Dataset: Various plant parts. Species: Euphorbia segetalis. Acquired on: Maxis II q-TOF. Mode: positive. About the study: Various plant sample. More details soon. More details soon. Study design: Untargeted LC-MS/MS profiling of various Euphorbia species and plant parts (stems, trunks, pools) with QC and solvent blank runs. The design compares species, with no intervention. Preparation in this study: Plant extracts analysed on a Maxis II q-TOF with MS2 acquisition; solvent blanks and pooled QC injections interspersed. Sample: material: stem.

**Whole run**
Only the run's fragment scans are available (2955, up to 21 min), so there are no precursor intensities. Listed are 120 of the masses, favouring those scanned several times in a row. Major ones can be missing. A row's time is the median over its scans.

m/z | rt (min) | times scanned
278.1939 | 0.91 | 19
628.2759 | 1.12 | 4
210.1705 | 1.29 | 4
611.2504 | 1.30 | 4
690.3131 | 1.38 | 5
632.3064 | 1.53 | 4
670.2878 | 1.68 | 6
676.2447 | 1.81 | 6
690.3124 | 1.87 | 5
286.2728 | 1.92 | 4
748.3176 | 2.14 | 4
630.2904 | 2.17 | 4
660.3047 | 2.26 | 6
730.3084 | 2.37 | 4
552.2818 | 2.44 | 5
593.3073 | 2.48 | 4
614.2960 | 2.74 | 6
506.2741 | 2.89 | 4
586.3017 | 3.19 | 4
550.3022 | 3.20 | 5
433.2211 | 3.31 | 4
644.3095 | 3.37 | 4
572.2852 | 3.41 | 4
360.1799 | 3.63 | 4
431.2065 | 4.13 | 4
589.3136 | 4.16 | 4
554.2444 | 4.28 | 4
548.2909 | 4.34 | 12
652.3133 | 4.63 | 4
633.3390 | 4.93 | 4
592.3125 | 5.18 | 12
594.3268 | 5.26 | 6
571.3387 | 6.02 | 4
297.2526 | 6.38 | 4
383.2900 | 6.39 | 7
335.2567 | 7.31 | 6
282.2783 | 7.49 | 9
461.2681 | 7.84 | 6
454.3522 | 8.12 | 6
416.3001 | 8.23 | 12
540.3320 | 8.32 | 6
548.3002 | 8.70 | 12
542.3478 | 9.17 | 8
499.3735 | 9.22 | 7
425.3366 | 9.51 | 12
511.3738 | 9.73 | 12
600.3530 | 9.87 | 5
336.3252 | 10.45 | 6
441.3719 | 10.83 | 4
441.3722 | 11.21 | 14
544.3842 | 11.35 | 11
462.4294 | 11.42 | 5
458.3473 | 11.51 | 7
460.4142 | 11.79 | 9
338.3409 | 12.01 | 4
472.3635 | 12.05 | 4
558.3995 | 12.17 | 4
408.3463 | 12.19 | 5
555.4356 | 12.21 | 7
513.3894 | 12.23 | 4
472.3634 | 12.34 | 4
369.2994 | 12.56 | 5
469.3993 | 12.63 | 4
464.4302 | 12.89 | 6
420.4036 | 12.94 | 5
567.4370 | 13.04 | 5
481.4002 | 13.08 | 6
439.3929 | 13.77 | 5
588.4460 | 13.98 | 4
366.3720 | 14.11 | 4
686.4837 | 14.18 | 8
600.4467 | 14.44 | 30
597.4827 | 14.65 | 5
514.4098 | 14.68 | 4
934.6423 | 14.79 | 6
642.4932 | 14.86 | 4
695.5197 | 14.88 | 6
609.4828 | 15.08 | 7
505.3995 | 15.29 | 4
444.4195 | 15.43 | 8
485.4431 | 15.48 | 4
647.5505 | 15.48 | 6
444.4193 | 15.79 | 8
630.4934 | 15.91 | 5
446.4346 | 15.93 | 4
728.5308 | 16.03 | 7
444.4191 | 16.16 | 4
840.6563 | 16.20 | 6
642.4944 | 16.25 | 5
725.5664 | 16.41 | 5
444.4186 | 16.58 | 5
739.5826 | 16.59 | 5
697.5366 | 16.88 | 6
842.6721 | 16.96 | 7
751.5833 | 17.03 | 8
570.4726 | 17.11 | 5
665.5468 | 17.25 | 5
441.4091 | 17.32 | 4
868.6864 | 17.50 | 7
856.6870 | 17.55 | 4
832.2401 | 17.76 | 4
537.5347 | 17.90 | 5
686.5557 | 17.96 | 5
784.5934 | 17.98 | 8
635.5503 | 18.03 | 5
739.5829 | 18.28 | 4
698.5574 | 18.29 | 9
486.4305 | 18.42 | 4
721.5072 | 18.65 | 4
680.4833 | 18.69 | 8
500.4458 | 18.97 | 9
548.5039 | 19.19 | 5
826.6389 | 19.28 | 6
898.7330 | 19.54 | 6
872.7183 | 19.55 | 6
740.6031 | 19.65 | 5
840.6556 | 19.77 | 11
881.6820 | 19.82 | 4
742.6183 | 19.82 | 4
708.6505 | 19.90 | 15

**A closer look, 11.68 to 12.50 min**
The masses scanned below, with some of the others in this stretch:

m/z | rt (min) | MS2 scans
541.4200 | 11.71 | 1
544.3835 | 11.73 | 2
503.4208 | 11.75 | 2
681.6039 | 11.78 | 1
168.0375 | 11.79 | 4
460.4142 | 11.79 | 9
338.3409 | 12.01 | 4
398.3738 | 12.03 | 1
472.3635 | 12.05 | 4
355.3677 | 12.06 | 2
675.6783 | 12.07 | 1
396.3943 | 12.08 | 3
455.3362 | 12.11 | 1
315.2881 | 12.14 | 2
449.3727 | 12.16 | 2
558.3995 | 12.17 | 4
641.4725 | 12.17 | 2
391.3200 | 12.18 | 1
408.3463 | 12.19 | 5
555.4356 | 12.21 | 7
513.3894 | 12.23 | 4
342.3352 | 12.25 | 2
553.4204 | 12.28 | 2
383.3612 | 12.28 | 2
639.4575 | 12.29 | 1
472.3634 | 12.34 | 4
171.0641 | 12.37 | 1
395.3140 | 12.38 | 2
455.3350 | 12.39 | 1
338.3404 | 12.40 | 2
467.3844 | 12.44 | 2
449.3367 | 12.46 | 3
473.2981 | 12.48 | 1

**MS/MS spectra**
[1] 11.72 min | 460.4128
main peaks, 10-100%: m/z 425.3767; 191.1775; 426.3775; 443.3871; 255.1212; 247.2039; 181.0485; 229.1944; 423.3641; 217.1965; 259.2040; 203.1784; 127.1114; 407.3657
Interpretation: Likely formula C30H50O2 ([M+NH4]+, ion C30H54NO2+).
Peak formulas, by exact mass:
- m/z 127.1114 C8H15O+
- m/z 191.1775 C14H23+
- m/z 203.1784 C15H23+
- m/z 217.1965 C16H25+
- m/z 229.1944 C17H25+
- m/z 247.2039 C17H27O+
- m/z 259.2040 C18H27O+
- m/z 407.3657 C30H47+ (2 H2O + NH3 lost)
- m/z 425.3767 C30H49O+ (H2O + NH3 lost)
- m/z 443.3871 C30H51O2+ (NH3 lost)

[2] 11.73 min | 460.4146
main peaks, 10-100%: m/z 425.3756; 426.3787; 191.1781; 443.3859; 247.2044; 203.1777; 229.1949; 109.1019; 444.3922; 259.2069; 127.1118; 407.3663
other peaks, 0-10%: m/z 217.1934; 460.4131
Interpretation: Likely formula C30H50O2 ([M+NH4]+, ion C30H54NO2+).
Peak formulas, by exact mass:
- m/z 109.1019 C8H13+
- m/z 127.1118 C8H15O+
- m/z 191.1781 C14H23+
- m/z 203.1777 C15H23+
- m/z 217.1934 C16H25+
- m/z 229.1949 C17H25+
- m/z 247.2044 C17H27O+
- m/z 259.2069 C18H27O+
- m/z 407.3663 C30H47+ (2 H2O + NH3 lost)
- m/z 425.3756 C30H49O+ (H2O + NH3 lost)
- m/z 443.3859 C30H51O2+ (NH3 lost)
- m/z 460.4131 C30H54NO2+ (precursor)

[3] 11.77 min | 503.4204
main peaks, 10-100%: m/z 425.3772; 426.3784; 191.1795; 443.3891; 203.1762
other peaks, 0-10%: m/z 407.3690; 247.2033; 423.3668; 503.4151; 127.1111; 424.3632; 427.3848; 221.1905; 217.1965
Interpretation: Formula candidates: C31H55N2O3+ 0.81. The first would be C31H54N2O3 as [M+H]+. Assuming C31H55N2O3+: peaks explained: 443.3891 C30H51O2+, 407.3690 C30H47+, 221.1905 C15H25O+, 217.1965 C16H25+, 203.1762 C10H23N2O2+, 191.1795 C14H23+, 127.1111 C8H15O+. Neutral losses: C6H6 to 425.3772.

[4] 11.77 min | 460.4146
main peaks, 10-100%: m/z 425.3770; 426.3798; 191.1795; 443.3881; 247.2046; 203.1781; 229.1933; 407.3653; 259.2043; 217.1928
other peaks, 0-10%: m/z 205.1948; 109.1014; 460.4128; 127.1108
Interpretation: Ion formula C30H54NO2+; adduct and structure open.
Peak formulas, by exact mass:
- m/z 109.1014 C8H13+
- m/z 127.1108 C8H15O+
- m/z 191.1795 C14H23+
- m/z 203.1781 C15H23+
- m/z 205.1948 C15H25+
- m/z 217.1928 C16H25+
- m/z 229.1933 C17H25+
- m/z 247.2046 C17H27O+
- m/z 259.2043 C18H27O+
- m/z 407.3653 C30H47+ (2 H2O + NH3 lost)
- m/z 425.3770 C30H49O+ (H2O + NH3 lost)
- m/z 443.3881 C30H51O2+ (NH3 lost)
- m/z 460.4128 C30H54NO2+ (precursor)

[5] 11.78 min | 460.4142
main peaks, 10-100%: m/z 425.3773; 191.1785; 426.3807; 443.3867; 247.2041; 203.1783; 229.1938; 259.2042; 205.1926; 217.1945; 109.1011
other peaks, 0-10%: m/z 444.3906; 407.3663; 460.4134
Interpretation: Ion formula C30H54NO2+; adduct and structure open.
Peak formulas, by exact mass:
- m/z 109.1011 C8H13+
- m/z 191.1785 C14H23+
- m/z 203.1783 C15H23+
- m/z 205.1926 C15H25+
- m/z 217.1945 C16H25+
- m/z 229.1938 C17H25+
- m/z 247.2041 C17H27O+
- m/z 259.2042 C18H27O+
- m/z 407.3663 C30H47+ (2 H2O + NH3 lost)
- m/z 425.3773 C30H49O+ (H2O + NH3 lost)
- m/z 443.3867 C30H51O2+ (NH3 lost)
- m/z 460.4134 C30H54NO2+ (precursor)

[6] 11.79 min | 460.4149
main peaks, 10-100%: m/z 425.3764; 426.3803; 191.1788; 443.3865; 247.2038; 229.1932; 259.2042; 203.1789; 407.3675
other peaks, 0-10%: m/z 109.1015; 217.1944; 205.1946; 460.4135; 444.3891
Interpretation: Ion formula C30H54NO2+; adduct and structure open.
Peak formulas, by exact mass:
- m/z 109.1015 C8H13+
- m/z 191.1788 C14H23+
- m/z 203.1789 C15H23+
- m/z 205.1946 C15H25+
- m/z 217.1944 C16H25+
- m/z 229.1932 C17H25+
- m/z 247.2038 C17H27O+
- m/z 259.2042 C18H27O+
- m/z 407.3675 C30H47+ (2 H2O + NH3 lost)
- m/z 425.3764 C30H49O+ (H2O + NH3 lost)
- m/z 443.3865 C30H51O2+ (NH3 lost)
- m/z 460.4135 C30H54NO2+ (precursor)

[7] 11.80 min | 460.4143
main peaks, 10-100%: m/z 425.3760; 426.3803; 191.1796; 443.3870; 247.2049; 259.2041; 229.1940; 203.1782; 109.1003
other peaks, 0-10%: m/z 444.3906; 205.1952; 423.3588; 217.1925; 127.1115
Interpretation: Ion formula C30H54NO2+; adduct and structure open.
Peak formulas, by exact mass:
- m/z 109.1003 C8H13+
- m/z 127.1115 C8H15O+
- m/z 191.1796 C14H23+
- m/z 203.1782 C15H23+
- m/z 205.1952 C15H25+
- m/z 217.1925 C16H25+
- m/z 229.1940 C17H25+
- m/z 247.2049 C17H27O+
- m/z 259.2041 C18H27O+
- m/z 425.3760 C30H49O+ (H2O + NH3 lost)
- m/z 443.3870 C30H51O2+ (NH3 lost)

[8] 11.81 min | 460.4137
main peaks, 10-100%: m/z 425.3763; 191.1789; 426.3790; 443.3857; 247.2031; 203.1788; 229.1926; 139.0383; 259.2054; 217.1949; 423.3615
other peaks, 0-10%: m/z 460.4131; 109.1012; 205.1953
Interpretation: Likely formula C30H50O2 ([M+NH4]+, ion C30H54NO2+).
Peak formulas, by exact mass:
- m/z 109.1012 C8H13+
- m/z 191.1789 C14H23+
- m/z 203.1788 C15H23+
- m/z 205.1953 C15H25+
- m/z 217.1949 C16H25+
- m/z 229.1926 C17H25+
- m/z 247.2031 C17H27O+
- m/z 259.2054 C18H27O+
- m/z 425.3763 C30H49O+ (H2O + NH3 lost)
- m/z 443.3857 C30H51O2+ (NH3 lost)
- m/z 460.4131 C30H54NO2+ (precursor)

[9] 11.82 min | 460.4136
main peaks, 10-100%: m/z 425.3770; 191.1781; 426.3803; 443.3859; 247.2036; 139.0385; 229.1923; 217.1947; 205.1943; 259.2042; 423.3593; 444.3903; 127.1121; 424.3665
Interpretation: Likely formula C30H50O2 ([M+NH4]+, ion C30H54NO2+).
Peak formulas, by exact mass:
- m/z 127.1121 C8H15O+
- m/z 191.1781 C14H23+
- m/z 205.1943 C15H25+
- m/z 217.1947 C16H25+
- m/z 229.1923 C17H25+
- m/z 247.2036 C17H27O+
- m/z 259.2042 C18H27O+
- m/z 425.3770 C30H49O+ (H2O + NH3 lost)
- m/z 443.3859 C30H51O2+ (NH3 lost)

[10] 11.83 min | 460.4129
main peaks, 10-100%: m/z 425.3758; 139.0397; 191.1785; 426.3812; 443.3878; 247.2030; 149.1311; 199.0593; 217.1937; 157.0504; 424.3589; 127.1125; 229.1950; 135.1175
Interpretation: Likely formula C30H50O2 ([M+NH4]+, ion C30H54NO2+).
Peak formulas, by exact mass:
- m/z 127.1125 C8H15O+
- m/z 135.1175 C10H15+
- m/z 149.1311 C11H17+
- m/z 191.1785 C14H23+
- m/z 217.1937 C16H25+
- m/z 229.1950 C17H25+
- m/z 247.2030 C17H27O+
- m/z 425.3758 C30H49O+ (H2O + NH3 lost)
- m/z 443.3878 C30H51O2+ (NH3 lost)

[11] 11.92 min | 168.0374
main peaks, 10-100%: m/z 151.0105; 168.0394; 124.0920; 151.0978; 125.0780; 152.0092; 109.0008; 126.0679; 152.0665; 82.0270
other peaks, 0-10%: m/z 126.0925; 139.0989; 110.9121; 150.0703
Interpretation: Neutral losses: NH3 to 151.0105.

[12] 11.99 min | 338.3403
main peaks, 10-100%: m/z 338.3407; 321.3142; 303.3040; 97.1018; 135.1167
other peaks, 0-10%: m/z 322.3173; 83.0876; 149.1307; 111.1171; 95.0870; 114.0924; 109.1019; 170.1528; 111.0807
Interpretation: Ion formula C22H44NO+; adduct and structure open. Likely class: Fatty Acyls.
Peak formulas, by exact mass:
- m/z 95.0870 C7H11+
- m/z 97.1018 C7H13+
- m/z 109.1019 C8H13+
- m/z 111.0807 C7H11O+
- m/z 111.1171 C8H15+
- m/z 114.0924 C6H12NO+
- m/z 135.1167 C10H15+
- m/z 149.1307 C11H17+
- m/z 170.1528 C10H20NO+
- m/z 303.3040 C22H39+ (H2O + NH3 lost)
- m/z 321.3142 C22H41O+ (NH3 lost)
- m/z 338.3407 C22H44NO+ (precursor)

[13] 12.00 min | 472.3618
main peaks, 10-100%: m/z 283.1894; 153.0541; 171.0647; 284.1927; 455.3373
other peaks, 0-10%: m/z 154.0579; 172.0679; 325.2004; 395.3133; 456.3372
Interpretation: Best ion formula, uncertain: C26H50NO6+. This scan alone may not settle the call.
Peak formulas, by exact mass:
- m/z 153.0541 C8H9O3+
- m/z 171.0647 C8H11O4+
- m/z 283.1894 C16H27O4+
- m/z 395.3133 C24H43O4+ (C2H7NO2 lost)
- m/z 455.3373 C26H47O6+ (NH3 lost)

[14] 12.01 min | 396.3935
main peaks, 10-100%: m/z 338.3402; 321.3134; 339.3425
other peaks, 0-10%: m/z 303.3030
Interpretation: Best ion formula, uncertain: C24H50N3O+. This ion alone may not settle the call.
Peak formulas, by exact mass:
- m/z 303.3030 C22H39+
- m/z 321.3134 C22H41O+ (C2H9N3 lost)
- m/z 338.3402 C22H44NO+ (C2H6N2 lost)

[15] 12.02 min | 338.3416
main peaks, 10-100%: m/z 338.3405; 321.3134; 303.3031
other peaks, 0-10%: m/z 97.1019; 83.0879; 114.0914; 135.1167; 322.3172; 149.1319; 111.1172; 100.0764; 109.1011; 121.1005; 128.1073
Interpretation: Ion formula C22H44NO+; adduct and structure open. Likely class: Fatty Acyls.
Peak formulas, by exact mass:
- m/z 97.1019 C7H13+
- m/z 100.0764 C5H10NO+
- m/z 109.1011 C8H13+
- m/z 111.1172 C8H15+
- m/z 114.0914 C6H12NO+
- m/z 121.1005 C9H13+
- m/z 128.1073 C7H14NO+
- m/z 135.1167 C10H15+
- m/z 149.1319 C11H17+
- m/z 303.3031 C22H39+ (H2O + NH3 lost)
- m/z 321.3134 C22H41O+ (NH3 lost)
- m/z 338.3405 C22H44NO+ (precursor)

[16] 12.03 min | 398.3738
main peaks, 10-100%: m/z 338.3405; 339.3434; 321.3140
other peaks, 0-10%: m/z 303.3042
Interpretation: Formula candidates: C23H48N3O2+ 0.16.

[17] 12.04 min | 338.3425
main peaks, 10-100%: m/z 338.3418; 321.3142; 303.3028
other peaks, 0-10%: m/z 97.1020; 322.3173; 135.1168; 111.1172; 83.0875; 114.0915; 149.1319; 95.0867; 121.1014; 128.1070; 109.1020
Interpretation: Ion formula C22H44NO+; adduct and structure open.
Peak formulas, by exact mass:
- m/z 95.0867 C7H11+
- m/z 97.1020 C7H13+
- m/z 109.1020 C8H13+
- m/z 111.1172 C8H15+
- m/z 114.0915 C6H12NO+
- m/z 121.1014 C9H13+
- m/z 128.1070 C7H14NO+
- m/z 135.1168 C10H15+
- m/z 149.1319 C11H17+
- m/z 303.3028 C22H39+ (H2O + NH3 lost)
- m/z 321.3142 C22H41O+ (NH3 lost)
- m/z 338.3418 C22H44NO+ (precursor)

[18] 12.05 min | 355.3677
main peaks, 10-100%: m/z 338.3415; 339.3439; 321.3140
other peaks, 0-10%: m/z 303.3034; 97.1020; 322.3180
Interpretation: Best ion formula, uncertain: C22H47N2O+.
Peak formulas, by exact mass:
- m/z 97.1020 C7H13+
- m/z 338.3415 C22H44NO+ (NH3 lost)

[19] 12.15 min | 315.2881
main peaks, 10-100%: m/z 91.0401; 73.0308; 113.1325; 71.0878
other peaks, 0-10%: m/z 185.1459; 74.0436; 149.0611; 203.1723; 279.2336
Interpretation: Likely formula C19H38O3 ([M+H]+, ion C19H39O3+). Likely class: Fatty Acyls.
Peak formulas, by exact mass:
- m/z 91.0401 C3H7O3+
- m/z 113.1325 C8H17+
Structure candidates for C19H38O3 [M+H]+, most likely first:
- 10% 2-ethylhexyl 3-(2-ethylhexoxy)propanoate, CCCCC(CC)COCCC(=O)OCC(CC)CCCC
- 90% none of these

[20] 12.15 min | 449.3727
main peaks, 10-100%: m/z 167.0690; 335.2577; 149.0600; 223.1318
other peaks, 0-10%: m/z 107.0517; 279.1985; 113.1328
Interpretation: Ion formula C27H49N2O3+; adduct and structure open. This ion alone may not settle the call.
Peak formulas, by exact mass:
- m/z 113.1328 C8H17+
- m/z 149.0600 C9H9O2+
- m/z 167.0690 C9H11O3+
- m/z 223.1318 C13H19O3+
- m/z 335.2577 C21H35O3+

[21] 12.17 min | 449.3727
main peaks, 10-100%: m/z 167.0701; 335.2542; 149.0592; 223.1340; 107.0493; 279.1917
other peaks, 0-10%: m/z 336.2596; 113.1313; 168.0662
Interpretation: Ion formula C27H49N2O3+; adduct and structure open. This ion alone may not settle the call.
Peak formulas, by exact mass:
- m/z 107.0493 C7H7O+
- m/z 113.1313 C8H17+
- m/z 149.0592 C9H9O2+
- m/z 167.0701 C9H11O3+
- m/z 168.0662 C8H10NO3+
- m/z 223.1340 C13H19O3+
- m/z 279.1917 C17H27O3+
- m/z 335.2542 C21H35O3+

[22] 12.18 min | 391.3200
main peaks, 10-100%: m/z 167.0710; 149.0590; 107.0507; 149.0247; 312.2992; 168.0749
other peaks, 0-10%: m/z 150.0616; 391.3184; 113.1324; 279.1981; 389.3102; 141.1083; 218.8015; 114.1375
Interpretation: Tentatively Octyl-3,5-di-tert-butyl-4-hydroxyhydrocinnamate, CCCCCCCCOC(=O)CCc1cc(C(C)(C)C)c(O)c(C(C)(C)C)c1 or a related isomer (C25H42O3, [M+H]+). Likely class: Fatty Acyls.
Peak formulas, by exact mass:
- m/z 107.0507 C7H7O+
- m/z 113.1324 C8H17+
- m/z 149.0590 C9H9O2+
- m/z 167.0710 C9H11O3+
- m/z 279.1981 C17H27O3+
- m/z 391.3184 C25H43O3+ (precursor)
Structure candidates for C25H42O3 [M+H]+, most likely first:
- 37% Octyl-3,5-di-tert-butyl-4-hydroxyhydrocinnamate, CCCCCCCCOC(=O)CCc1cc(C(C)(C)C)c(O)c(C(C)(C)C)c1
- 5% 2-ethylhexyl 3-(3,5-ditert-butyl-4-hydroxyphenyl)propanoate, CCCCC(CC)COC(=O)CCc1cc(C(C)(C)C)c(O)c(C(C)(C)C)c1
- 58% none of these

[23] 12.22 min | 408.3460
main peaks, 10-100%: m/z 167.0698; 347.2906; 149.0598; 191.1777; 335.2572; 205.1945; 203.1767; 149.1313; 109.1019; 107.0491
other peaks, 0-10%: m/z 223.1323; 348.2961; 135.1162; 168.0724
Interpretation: Appears at about the same time as scan 22, and together they fit one molecule, C25H42O3, as [M+H]+ there and [M+NH4]+ here. [M+NH4]+ of C25H42O3; probably Octyl-3,5-di-tert-butyl-4-hydroxyhydrocinnamate, CCCCCCCCOC(=O)CCc1cc(C(C)(C)C)c(O)c(C(C)(C)C)c1 or a near isomer. Likely class: Fatty Acyls.
Peak formulas, by exact mass:
- m/z 107.0491 C7H7O+
- m/z 109.1019 C8H13+
- m/z 135.1162 C10H15+
- m/z 149.0598 C9H9O2+
- m/z 149.1313 C11H17+
- m/z 167.0698 C9H11O3+
- m/z 191.1777 C14H23+
- m/z 203.1767 C15H23+
- m/z 205.1945 C15H25+
- m/z 223.1323 C13H19O3+
- m/z 335.2572 C21H35O3+ (C4H11N lost)
- m/z 347.2906 C23H39O2+ (C2H7NO lost)
Structure candidates for C25H42O3 [M+NH4]+, most likely first:
- 13% Octyl-3,5-di-tert-butyl-4-hydroxyhydrocinnamate, CCCCCCCCOC(=O)CCc1cc(C(C)(C)C)c(O)c(C(C)(C)C)c1
- 87% none of these

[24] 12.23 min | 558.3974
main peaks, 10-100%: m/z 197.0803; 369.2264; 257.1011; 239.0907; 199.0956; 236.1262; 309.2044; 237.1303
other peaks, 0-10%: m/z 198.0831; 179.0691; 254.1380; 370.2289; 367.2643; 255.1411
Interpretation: Best ion formula, uncertain: C30H56NO8+.
Peak formulas, by exact mass:
- m/z 179.0691 C10H11O3+
- m/z 197.0803 C10H13O4+
- m/z 199.0956 C10H15O4+
- m/z 236.1262 C13H18NO3+
- m/z 237.1303 C10H21O6+
- m/z 239.0907 C12H15O5+
- m/z 254.1380 C13H20NO4+
- m/z 255.1411 C10H23O7+
- m/z 257.1011 C12H17O6+
- m/z 309.2044 C18H29O4+
- m/z 367.2643 C18H39O7+
- m/z 369.2264 C20H33O6+

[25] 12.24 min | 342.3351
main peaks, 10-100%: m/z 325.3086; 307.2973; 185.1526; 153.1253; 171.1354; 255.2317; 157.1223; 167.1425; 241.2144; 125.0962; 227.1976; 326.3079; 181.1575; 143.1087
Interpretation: Ion formula C21H44NO2+; adduct and structure open.
Peak formulas, by exact mass:
- m/z 125.0962 C8H13O+
- m/z 153.1253 C10H17O+
- m/z 157.1223 C9H17O2+
- m/z 167.1425 C11H19O+
- m/z 181.1575 C12H21O+
- m/z 185.1526 C11H21O2+
- m/z 227.1976 C14H27O2+
- m/z 241.2144 C15H29O2+
- m/z 255.2317 C16H31O2+ (C5H13N lost)
- m/z 307.2973 C21H39O+ (H2O + NH3 lost)
- m/z 325.3086 C21H41O2+ (NH3 lost)
- m/z 326.3079 C20H40NO2+ (CH4 lost)

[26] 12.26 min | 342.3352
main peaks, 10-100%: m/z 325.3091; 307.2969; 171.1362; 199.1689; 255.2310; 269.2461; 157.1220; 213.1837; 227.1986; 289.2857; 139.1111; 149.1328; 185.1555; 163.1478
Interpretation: Ion formula C21H44NO2+; adduct and structure open.
Peak formulas, by exact mass:
- m/z 139.1111 C9H15O+
- m/z 149.1328 C11H17+
- m/z 157.1220 C9H17O2+
- m/z 163.1478 C12H19+
- m/z 171.1362 C10H19O2+
- m/z 185.1555 C11H21O2+
- m/z 199.1689 C12H23O2+
- m/z 213.1837 C13H25O2+
- m/z 227.1986 C14H27O2+
- m/z 255.2310 C16H31O2+ (C5H13N lost)
- m/z 269.2461 C17H33O2+ (C4H11N lost)
- m/z 289.2857 C21H37+ (2 H2O + NH3 lost)
- m/z 307.2969 C21H39O+ (H2O + NH3 lost)
- m/z 325.3091 C21H41O2+ (NH3 lost)

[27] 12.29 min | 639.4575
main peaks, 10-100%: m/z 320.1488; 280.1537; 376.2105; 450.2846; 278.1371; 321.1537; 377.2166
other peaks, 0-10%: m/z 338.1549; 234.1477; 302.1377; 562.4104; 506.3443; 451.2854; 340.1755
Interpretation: Formula candidates: C35H63N2O8+ 0.10.

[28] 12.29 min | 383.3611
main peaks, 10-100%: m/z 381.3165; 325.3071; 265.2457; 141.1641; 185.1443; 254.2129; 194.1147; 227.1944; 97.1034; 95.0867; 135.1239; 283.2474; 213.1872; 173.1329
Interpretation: Best ion formula, uncertain: C23H47N2O2+. This ion alone may not settle the call. Some main peaks are unassigned, so the spectrum may be mixed.

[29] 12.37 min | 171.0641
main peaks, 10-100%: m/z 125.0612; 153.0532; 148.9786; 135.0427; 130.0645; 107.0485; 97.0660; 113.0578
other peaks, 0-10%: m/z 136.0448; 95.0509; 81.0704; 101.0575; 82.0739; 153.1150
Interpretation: Likely formula C8H10O4 ([M+H]+, ion C8H11O4+).
Peak formulas, by exact mass:
- m/z 81.0704 C6H9+ (C2H2O4 lost)
- m/z 97.0660 C6H9O+ (C2H2O3 lost)
- m/z 107.0485 C7H7O+ (CH2O2 + H2O lost)
- m/z 113.0578 C6H9O2+ (C2H2O2 lost)
- m/z 125.0612 C7H9O2+ (CH2O2 lost)
- m/z 135.0427 C8H7O2+ (2 H2O lost)
- m/z 153.0532 C8H9O3+ (H2O lost)

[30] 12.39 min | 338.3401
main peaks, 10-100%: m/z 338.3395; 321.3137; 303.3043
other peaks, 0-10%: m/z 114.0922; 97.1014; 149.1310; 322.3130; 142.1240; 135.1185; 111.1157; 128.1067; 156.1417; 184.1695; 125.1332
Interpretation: Ion formula C22H44NO+; adduct and structure open. Likely class: Fatty Acyls.
Peak formulas, by exact mass:
- m/z 97.1014 C7H13+
- m/z 111.1157 C8H15+
- m/z 114.0922 C6H12NO+
- m/z 125.1332 C9H17+
- m/z 128.1067 C7H14NO+
- m/z 135.1185 C10H15+
- m/z 142.1240 C8H16NO+
- m/z 149.1310 C11H17+
- m/z 184.1695 C11H22NO+
- m/z 303.3043 C22H39+ (H2O + NH3 lost)
- m/z 321.3137 C22H41O+ (NH3 lost)
- m/z 322.3130 C21H40NO+ (CH4 lost)
- m/z 338.3395 C22H44NO+ (precursor)

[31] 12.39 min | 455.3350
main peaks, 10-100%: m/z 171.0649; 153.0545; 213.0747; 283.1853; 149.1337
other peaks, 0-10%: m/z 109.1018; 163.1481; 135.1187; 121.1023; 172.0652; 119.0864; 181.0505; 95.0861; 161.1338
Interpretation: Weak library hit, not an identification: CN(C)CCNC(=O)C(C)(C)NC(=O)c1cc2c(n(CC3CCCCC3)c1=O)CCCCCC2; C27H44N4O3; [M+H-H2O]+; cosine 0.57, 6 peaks. Low-mass fragments fit 149.1337 C11H17+, 121.1023 C9H13+, 109.1018 C8H13+, 95.0861 C7H11+.

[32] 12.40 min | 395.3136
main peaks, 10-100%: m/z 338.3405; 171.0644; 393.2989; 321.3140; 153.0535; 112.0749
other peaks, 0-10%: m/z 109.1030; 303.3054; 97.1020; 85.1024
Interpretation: Best ion formula, uncertain: C24H43O4+. This scan alone may not settle the call.

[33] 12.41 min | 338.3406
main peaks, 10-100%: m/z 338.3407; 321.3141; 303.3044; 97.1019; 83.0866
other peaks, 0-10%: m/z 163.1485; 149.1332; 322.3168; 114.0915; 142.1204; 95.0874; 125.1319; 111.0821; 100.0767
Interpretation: Likely formula C22H43NO ([M+H]+, ion C22H44NO+). Likely class: Fatty Acyls.
Peak formulas, by exact mass:
- m/z 83.0866 C6H11+
- m/z 97.1019 C7H13+
- m/z 100.0767 C5H10NO+
- m/z 111.0821 C7H11O+
- m/z 114.0915 C6H12NO+
- m/z 125.1319 C9H17+
- m/z 149.1332 C11H17+
- m/z 163.1485 C12H19+
- m/z 303.3044 C22H39+ (H2O + NH3 lost)
- m/z 321.3141 C22H41O+ (NH3 lost)
- m/z 338.3407 C22H44NO+ (precursor)

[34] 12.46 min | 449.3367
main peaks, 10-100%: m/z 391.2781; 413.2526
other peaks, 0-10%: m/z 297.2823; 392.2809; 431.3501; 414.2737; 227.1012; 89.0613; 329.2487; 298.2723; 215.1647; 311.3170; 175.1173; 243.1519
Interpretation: Ion formula C29H46NaO2+; adduct and structure open. This ion alone may not settle the call. Some main peaks are unassigned, so the spectrum may be mixed.

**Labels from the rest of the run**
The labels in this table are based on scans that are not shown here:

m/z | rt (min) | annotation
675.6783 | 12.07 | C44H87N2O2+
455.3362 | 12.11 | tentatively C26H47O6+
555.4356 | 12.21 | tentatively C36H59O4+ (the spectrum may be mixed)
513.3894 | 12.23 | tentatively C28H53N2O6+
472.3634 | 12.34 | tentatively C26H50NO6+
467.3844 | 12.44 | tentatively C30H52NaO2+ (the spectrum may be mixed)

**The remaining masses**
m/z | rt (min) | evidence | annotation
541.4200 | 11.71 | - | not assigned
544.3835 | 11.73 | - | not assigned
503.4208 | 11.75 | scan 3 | not assigned
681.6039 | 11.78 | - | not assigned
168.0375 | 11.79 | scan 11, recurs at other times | not assigned (perhaps background, or a peak's tail)
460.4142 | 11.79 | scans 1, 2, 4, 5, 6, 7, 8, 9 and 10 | probably C30H50O2 [M+NH4]+
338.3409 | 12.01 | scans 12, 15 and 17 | C22H44NO+
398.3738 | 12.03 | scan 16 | not assigned
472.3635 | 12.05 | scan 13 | tentatively C26H50NO6+
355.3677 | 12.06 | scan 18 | tentatively C22H47N2O+
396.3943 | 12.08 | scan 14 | tentatively C24H50N3O+
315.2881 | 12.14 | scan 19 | probably C19H38O3 [M+H]+
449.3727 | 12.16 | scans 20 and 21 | probably C27H49N2O3+
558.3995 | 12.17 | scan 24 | tentatively C30H56NO8+
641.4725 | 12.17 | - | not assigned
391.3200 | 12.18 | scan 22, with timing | probably [M+H]+ of the molecule that gives 408.3463 (C25H42O3), usually a lab contaminant
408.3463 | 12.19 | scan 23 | likely Octyl-3,5-di-tert-butyl-4-hydroxyhydrocinnamate or an isomer, C25H42O3 [M+NH4]+, usually a lab contaminant
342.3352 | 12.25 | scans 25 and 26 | C21H44NO2+
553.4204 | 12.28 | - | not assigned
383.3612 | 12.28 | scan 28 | tentatively C23H47N2O2+ (the spectrum may be mixed)
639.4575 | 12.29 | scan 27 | not assigned
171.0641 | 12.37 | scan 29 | probably C8H10O4 [M+H]+
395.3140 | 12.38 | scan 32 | tentatively C24H43O4+
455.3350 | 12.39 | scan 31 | not assigned
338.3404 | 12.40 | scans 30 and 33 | probably C22H43NO [M+H]+
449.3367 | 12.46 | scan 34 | probably C29H46NaO2+ (the spectrum may be mixed)
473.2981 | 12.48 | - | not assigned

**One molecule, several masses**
- At 12.19 min, 2 masses probably come from one molecule, likely Octyl-3,5-di-tert-butyl-4-hydroxyhydrocinnamate or an isomer (C25H42O3), usually a lab contaminant: 408.3463 [M+NH4]+ and 391.3200 [M+H]+.